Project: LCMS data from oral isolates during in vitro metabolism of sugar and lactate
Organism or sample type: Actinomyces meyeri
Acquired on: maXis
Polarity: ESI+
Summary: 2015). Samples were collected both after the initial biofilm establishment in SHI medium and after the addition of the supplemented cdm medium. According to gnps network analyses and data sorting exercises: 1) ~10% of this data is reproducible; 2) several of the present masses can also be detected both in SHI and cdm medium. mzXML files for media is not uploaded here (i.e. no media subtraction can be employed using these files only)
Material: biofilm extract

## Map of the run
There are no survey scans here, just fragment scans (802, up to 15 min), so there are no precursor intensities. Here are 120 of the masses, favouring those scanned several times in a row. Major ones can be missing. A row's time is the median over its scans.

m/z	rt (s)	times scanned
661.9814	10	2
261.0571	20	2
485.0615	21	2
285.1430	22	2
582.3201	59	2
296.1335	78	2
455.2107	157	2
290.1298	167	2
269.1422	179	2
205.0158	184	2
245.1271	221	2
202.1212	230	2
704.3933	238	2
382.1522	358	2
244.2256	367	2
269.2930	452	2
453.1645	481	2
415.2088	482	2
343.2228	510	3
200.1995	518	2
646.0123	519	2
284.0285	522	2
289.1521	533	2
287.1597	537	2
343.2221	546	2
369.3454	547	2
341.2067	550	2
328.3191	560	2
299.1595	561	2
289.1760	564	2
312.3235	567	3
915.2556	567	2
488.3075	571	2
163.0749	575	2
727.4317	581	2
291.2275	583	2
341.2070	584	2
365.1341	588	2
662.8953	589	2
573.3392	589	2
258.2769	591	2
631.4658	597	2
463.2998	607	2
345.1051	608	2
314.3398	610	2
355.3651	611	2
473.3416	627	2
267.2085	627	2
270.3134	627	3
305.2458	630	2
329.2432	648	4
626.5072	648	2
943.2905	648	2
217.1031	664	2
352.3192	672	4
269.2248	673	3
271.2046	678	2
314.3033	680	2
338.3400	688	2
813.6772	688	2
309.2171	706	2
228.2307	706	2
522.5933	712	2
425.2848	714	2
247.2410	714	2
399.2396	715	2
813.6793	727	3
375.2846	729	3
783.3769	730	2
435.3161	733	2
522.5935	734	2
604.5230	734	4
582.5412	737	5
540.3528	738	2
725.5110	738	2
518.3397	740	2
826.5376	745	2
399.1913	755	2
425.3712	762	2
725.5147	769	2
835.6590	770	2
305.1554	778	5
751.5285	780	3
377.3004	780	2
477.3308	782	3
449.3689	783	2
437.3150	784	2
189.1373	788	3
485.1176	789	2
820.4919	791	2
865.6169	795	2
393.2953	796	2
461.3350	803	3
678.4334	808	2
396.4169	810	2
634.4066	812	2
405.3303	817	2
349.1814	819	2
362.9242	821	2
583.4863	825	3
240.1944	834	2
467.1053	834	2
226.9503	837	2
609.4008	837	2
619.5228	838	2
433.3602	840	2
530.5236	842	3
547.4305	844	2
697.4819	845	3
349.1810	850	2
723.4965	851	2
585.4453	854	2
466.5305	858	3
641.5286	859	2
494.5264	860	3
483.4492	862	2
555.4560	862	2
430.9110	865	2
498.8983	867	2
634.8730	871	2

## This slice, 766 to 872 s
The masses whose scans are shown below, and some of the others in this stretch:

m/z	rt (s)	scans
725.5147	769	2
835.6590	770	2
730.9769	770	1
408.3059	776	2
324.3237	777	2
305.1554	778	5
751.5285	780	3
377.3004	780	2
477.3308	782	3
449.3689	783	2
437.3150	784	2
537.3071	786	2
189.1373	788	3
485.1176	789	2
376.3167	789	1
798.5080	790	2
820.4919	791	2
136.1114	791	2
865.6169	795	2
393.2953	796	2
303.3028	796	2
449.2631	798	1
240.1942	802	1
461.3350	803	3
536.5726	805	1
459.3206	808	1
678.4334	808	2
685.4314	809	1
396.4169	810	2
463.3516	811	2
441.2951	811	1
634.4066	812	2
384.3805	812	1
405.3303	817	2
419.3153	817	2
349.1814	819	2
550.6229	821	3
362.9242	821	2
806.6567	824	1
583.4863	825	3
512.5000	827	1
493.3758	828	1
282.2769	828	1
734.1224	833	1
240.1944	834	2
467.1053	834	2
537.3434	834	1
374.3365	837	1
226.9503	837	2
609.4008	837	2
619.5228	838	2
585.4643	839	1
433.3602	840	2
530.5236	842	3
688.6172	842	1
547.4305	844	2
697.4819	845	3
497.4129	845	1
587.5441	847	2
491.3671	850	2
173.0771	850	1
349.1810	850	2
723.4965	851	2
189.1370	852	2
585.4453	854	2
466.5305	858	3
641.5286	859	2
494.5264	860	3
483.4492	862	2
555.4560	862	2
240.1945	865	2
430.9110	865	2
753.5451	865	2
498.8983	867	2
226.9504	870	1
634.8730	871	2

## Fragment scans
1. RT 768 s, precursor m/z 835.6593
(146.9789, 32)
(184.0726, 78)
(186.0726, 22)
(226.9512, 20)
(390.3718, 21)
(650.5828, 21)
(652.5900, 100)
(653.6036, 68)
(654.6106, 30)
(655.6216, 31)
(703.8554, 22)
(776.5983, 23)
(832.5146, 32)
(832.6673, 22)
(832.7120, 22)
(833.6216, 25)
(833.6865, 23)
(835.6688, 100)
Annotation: Best ion formula, uncertain: C47H93N2NaO6P+. This ion alone may not settle the call. (p = 0.61).
Fragment ions:
776.5983: C44H84NNaO6P+ (loss of C3H9N)
835.6688: C47H93N2NaO6P+ (precursor)

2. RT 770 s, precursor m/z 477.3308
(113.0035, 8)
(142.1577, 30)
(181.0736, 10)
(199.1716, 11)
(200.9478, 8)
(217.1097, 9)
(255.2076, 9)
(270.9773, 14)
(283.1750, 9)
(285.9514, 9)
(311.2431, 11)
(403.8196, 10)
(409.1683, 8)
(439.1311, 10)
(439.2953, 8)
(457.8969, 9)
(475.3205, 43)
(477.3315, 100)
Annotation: By mass alone: 142.1577 C9H20N+. Formula: undetermined. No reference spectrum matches.

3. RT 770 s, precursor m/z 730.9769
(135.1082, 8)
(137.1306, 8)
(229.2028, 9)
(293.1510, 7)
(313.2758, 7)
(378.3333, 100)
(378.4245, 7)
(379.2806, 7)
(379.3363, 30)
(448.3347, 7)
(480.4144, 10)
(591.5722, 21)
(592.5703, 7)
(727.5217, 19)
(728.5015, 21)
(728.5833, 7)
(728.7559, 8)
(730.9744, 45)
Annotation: Formula: undetermined. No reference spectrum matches.

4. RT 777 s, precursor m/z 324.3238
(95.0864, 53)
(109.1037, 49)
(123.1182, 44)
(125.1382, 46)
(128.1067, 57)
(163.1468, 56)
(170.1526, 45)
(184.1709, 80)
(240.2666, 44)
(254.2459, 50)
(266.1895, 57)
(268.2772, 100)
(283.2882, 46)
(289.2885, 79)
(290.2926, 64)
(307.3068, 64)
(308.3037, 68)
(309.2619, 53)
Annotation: By mass alone: 123.1182 C9H15+, 95.0864 C7H11+. Ranked ion formulas (unconfirmed): C21H42NO+ 0.30. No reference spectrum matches.

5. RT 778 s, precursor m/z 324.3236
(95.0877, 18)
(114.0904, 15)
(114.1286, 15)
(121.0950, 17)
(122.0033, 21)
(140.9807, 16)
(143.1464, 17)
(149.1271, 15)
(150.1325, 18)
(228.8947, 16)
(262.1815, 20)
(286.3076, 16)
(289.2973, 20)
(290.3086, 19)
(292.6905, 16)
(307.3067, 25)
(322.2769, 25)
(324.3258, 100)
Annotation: Best ion formula, uncertain: C21H42NO+. A better scan would help confirm this. Much of the strong signal is not assigned to this ion.

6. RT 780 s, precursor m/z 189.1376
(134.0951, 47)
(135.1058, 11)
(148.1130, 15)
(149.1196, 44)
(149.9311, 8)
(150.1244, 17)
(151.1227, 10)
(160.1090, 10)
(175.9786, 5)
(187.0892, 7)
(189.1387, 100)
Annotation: Best ion formula, uncertain: C12H17N2+. A better scan would help confirm this. (p = 0.89).
Fragment ions:
134.0951: C9H12N+ (loss of C3H5N)
148.1130: C10H14N+ (loss of C2H3N)
189.1387: C12H17N2+ (precursor)

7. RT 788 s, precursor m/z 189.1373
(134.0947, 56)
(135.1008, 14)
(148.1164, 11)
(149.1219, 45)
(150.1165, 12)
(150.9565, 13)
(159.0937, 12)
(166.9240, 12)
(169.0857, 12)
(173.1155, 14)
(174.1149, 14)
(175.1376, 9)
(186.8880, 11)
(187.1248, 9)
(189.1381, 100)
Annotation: Ion formula C12H17N2+; adduct and structure open. A better scan would help confirm this.

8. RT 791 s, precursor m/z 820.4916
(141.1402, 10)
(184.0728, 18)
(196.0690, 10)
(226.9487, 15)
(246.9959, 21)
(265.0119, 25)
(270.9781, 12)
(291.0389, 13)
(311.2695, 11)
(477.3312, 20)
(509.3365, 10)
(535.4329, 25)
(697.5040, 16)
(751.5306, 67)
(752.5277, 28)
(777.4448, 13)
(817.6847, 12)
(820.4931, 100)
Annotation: By mass alone: 141.1402 C8H17N2+. Formula: undetermined. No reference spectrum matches.

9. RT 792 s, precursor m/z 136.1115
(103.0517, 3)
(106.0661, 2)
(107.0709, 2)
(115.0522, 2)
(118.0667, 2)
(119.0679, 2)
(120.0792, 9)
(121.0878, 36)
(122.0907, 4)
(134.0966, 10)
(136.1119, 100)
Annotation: Ion formula C9H14N+; adduct and structure open. (p = 1.00). Likely class: Pyridines and derivatives.
Fragment ions:
106.0661: C7H8N+ (loss of C2H6)
120.0792: C8H10N+ (loss of CH4)
136.1119: C9H14N+ (precursor)

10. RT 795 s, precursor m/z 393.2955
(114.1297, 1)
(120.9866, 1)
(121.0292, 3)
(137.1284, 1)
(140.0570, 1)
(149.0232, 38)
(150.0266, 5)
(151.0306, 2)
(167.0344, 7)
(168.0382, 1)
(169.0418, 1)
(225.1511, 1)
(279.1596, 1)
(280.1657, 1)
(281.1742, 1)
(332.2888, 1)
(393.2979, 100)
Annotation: Ion C22H42NaO4+, likely [M+Na]+ of C22H42O4; structure open.

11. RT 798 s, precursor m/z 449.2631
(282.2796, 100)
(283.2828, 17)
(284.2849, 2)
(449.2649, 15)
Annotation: Ion C25H41N2OS2+, likely [M+H]+ of C25H40N2OS2; structure open. (p = 0.71).
Chance of each structure for C25H40N2OS2 [M+H]+:
CCCCCCCCCCCCCCCC(=O)NCCSc1nc2ccccc2s1 (in silico): 0.21
not listed: 0.79
Fragment ions:
282.2796: C18H36NO+ (loss of C7H5NS2)
449.2649: C25H41N2OS2+ (precursor)

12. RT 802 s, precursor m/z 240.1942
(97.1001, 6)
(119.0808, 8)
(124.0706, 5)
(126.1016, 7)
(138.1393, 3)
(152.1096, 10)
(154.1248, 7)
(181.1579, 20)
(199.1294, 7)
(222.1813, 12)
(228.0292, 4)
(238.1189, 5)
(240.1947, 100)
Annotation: Best ion formula, uncertain: C14H26NO2+. A better scan would help confirm this.

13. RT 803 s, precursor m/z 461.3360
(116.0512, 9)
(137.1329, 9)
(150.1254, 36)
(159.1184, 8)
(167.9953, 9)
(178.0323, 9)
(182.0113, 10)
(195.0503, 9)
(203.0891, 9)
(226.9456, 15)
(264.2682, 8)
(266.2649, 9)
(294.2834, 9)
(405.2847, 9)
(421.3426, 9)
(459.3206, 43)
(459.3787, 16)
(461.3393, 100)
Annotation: By mass alone: 137.1329 C10H17+. Formula: undetermined. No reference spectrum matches.

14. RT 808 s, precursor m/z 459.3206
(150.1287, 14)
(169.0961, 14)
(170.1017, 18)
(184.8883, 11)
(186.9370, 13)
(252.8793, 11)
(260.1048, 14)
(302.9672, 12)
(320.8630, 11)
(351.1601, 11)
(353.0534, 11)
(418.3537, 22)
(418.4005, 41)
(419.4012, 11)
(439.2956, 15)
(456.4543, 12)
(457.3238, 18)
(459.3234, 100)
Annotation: By mass alone: 150.1287 C10H16N+. Formula: undetermined. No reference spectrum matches.

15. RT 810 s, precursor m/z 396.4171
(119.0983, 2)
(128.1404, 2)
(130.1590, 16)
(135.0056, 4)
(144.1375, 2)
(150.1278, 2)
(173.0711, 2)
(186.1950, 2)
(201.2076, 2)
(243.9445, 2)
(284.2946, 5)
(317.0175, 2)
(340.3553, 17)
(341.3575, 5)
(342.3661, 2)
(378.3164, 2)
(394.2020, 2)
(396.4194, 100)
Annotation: Best ion formula, uncertain: C26H54NO+. A better scan would help confirm this. (p = 0.81).
Chance of each structure for C26H53NO [M+H]+:
N,N-dibutyloctadecanamide, CCCCCCCCCCCCCCCCCC(=O)N(CCCC)CCCC: 0.14
not listed: 0.86
Fragment ions:
130.1590: C8H20N+
144.1375: C8H18NO+
284.2946: C18H38NO+ (loss of C8H16)
340.3553: C22H46NO+ (loss of C4H8)
396.4194: C26H54NO+ (precursor)

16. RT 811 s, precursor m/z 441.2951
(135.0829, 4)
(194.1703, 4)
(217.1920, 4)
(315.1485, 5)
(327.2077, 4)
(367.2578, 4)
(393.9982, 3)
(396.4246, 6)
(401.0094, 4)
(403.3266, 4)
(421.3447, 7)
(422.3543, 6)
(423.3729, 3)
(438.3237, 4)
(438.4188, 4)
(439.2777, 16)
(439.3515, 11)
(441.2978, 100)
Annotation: Best ion formula, uncertain: C26H42NaO4+. This ion alone may not settle the call.

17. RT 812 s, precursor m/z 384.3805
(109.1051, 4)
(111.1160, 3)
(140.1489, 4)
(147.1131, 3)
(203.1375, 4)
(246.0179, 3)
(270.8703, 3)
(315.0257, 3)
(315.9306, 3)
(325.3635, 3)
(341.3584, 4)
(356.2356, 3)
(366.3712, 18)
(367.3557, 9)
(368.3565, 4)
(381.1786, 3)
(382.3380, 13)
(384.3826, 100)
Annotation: Best ion formula, uncertain: C24H50NO2+. A better scan would help confirm this.

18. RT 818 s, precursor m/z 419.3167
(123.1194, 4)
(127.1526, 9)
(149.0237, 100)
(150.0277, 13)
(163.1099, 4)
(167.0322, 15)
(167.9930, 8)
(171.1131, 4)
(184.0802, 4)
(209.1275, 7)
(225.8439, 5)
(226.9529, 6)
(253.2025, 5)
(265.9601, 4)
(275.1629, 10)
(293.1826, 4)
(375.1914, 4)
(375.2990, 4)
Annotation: Ion C26H43O4+, likely [M+H]+ of C26H42O4; structure open. (p = 0.93). Likely class: Benzene and substituted derivatives.
Chance of each structure for C26H42O4 [M+H]+:
Diisononyl phthalate, CC(C)CCCCCCOC(=O)c1ccccc1C(=O)OCCCCCCC(C)C: 0.10
Dinonyl phthalate, CCCCCCCCCOC(=O)c1ccccc1C(=O)OCCCCCCCCC: 0.04
Di(2-nonyl) phthalate, CCCCCCCC(C)OC(=O)c1ccccc1C(=O)OC(C)CCCCCCC: 0.03
Octyl decyl phthalate, CCCCCCCCCCOC(=O)c1ccccc1C(=O)OCCCCCCCC: 0.03
bis(7-methyloctan-2-yl) benzene-1,2-dicarboxylate, CC(C)CCCCC(C)OC(=O)c1ccccc1C(=O)OC(C)CCCCC(C)C: 0.03
not listed: 0.77
Fragment ions:
149.0237: C8H5O3+
167.0322: C8H7O4+
275.1629: C17H23O3+ (loss of C9H20O)

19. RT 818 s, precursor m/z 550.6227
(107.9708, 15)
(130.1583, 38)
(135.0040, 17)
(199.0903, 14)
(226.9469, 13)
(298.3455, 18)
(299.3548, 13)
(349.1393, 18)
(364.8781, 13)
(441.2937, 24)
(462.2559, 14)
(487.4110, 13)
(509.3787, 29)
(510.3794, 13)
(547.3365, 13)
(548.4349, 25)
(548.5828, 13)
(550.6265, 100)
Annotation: By mass alone: 130.1583 C8H20N+. Formula: undetermined. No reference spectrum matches.

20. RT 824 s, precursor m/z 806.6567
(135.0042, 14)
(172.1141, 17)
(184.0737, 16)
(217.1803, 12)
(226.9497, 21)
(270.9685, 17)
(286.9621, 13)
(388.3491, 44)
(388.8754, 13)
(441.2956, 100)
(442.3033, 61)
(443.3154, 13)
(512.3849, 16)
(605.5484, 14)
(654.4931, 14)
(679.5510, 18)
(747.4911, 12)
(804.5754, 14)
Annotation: Formula: undetermined. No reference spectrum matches.

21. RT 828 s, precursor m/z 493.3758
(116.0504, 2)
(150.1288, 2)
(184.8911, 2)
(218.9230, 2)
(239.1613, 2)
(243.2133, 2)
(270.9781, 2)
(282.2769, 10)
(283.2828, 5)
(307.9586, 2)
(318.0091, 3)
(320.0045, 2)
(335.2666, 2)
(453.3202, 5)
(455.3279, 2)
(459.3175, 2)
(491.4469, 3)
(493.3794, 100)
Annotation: By mass alone: 150.1288 C10H16N+. Formula: undetermined. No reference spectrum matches.

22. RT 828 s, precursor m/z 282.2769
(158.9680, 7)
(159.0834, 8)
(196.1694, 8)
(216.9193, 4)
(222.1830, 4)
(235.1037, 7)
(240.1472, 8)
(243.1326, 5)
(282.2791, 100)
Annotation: Best ion formula, uncertain: C18H36NO+. A better scan would help confirm this.

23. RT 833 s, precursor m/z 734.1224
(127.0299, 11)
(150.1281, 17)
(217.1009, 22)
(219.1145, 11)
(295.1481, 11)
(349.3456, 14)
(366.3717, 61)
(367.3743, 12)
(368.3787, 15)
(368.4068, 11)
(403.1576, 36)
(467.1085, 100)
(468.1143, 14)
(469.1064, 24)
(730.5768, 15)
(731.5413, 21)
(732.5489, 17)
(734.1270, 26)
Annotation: By mass alone: 150.1281 C10H16N+. Formula: undetermined. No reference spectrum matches.

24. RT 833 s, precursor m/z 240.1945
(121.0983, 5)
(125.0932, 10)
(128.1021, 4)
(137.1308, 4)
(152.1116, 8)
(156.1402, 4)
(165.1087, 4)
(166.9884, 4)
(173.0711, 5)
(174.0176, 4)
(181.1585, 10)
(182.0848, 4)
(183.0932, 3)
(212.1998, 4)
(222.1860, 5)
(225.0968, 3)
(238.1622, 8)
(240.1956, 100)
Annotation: Best ion formula, uncertain: C14H26NO2+. A better scan would help confirm this.

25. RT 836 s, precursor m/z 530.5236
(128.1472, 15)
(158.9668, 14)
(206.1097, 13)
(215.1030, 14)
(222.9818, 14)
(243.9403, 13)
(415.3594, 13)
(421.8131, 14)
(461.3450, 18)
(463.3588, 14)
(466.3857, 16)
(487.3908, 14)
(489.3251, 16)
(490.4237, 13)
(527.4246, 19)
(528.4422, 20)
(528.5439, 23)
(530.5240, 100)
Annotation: Best ion formula, uncertain: C34H69NNaO+. This ion alone may not settle the call. Much of the strong signal is not assigned to this ion.

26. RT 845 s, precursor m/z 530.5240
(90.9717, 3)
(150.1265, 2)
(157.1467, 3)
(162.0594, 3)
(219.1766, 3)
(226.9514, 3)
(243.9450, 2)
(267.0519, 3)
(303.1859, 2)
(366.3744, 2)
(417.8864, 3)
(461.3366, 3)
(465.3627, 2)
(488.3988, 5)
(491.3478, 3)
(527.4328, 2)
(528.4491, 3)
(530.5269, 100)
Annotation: Best ion formula, uncertain: C34H69NNaO+. This ion alone may not settle the call.

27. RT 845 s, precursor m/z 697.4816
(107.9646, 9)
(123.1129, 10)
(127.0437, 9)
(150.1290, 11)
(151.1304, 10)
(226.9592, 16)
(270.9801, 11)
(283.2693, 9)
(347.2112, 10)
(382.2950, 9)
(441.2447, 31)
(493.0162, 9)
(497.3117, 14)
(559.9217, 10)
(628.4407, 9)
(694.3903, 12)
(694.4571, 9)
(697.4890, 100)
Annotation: By mass alone: 150.1290 C10H16N+. Formula: undetermined. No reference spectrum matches.

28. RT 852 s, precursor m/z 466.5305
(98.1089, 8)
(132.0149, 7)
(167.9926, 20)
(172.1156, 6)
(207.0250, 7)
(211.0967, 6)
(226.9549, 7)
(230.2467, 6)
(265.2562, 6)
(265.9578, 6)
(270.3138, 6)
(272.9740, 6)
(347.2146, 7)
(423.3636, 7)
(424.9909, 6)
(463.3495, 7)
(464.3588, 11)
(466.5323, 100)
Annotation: Best ion formula, uncertain: C32H68N+. A better scan would help confirm this.

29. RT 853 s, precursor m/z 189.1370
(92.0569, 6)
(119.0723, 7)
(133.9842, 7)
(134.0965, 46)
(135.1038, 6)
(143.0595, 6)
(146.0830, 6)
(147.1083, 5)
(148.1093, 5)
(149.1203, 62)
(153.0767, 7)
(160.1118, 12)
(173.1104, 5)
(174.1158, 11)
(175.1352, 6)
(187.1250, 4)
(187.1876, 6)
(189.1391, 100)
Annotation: Ion formula C12H17N2+; adduct and structure open. A better scan would help confirm this. (p = 0.94).
Fragment ions:
134.0965: C9H12N+ (loss of C3H5N)
160.1118: C11H14N+ (loss of CH3N)
189.1391: C12H17N2+ (precursor)

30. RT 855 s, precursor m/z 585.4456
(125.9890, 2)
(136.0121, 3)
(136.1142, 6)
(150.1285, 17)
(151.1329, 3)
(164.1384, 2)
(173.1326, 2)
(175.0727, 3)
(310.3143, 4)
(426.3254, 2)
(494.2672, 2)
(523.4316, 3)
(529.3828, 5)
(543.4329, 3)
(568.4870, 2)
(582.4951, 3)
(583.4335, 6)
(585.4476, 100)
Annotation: Losses from the precursor: C2H2O to 543.4329, C4H8 to 529.3828. By mass alone: 150.1285 C10H16N+. Formula: undetermined. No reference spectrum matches.

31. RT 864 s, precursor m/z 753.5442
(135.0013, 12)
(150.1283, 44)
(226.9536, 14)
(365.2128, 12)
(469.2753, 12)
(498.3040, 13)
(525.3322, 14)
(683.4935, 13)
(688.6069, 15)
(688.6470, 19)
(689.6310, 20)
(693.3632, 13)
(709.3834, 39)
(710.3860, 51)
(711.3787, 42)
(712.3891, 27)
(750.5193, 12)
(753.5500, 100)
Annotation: By mass alone: 150.1283 C10H16N+. Formula: undetermined. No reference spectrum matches.

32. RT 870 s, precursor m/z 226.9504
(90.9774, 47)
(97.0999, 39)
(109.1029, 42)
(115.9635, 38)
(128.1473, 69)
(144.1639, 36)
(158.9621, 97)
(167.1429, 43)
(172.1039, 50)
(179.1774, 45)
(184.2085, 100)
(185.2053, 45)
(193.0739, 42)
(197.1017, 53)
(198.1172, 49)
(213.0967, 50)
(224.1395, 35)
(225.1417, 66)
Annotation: Formula: undetermined. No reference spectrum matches.

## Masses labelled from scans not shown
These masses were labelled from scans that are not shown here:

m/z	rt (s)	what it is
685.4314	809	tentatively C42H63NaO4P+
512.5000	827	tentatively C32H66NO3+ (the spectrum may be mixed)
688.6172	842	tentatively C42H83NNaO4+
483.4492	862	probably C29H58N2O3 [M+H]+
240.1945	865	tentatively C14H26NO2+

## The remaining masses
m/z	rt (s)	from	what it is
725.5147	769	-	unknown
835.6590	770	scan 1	tentatively C47H93N2NaO6P+
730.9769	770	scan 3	unknown
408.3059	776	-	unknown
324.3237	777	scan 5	tentatively C21H42NO+ (the spectrum may be mixed)
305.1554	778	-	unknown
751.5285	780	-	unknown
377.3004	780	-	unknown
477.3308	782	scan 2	unknown
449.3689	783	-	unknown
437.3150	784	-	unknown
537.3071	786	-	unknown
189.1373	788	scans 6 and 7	tentatively C12H17N2+
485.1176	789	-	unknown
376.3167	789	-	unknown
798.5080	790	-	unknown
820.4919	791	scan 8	unknown
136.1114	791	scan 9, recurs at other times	C9H14N+ (perhaps background, or a peak's tail)
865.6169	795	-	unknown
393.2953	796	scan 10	probably C22H42O4 [M+Na]+
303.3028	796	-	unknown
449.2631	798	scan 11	probably C25H40N2OS2 [M+H]+
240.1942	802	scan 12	tentatively C14H26NO2+
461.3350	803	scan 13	unknown
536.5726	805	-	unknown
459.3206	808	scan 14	unknown
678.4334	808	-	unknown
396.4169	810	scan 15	tentatively C26H54NO+
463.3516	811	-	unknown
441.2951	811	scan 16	tentatively C26H42NaO4+
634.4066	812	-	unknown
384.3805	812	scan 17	tentatively C24H50NO2+
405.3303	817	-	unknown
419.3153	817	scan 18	probably C26H42O4 [M+H]+
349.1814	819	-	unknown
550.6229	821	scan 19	unknown
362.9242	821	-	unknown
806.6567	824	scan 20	unknown
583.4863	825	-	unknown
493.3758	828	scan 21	unknown
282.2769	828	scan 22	tentatively C18H36NO+
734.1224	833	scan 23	unknown
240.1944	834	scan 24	tentatively C14H26NO2+
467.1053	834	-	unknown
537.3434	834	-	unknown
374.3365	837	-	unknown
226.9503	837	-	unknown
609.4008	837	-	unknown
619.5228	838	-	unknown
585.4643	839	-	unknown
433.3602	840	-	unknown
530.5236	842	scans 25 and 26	tentatively C34H69NNaO+ (the spectrum may be mixed)
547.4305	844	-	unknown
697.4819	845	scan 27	unknown
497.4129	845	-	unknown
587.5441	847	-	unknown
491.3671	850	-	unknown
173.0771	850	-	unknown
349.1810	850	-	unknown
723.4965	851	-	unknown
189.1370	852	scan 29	probably C12H17N2+
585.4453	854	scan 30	unknown
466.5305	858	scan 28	tentatively C32H68N+
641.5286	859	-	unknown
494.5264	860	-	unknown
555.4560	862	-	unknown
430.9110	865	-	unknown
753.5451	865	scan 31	unknown
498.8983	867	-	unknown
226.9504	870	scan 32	unknown
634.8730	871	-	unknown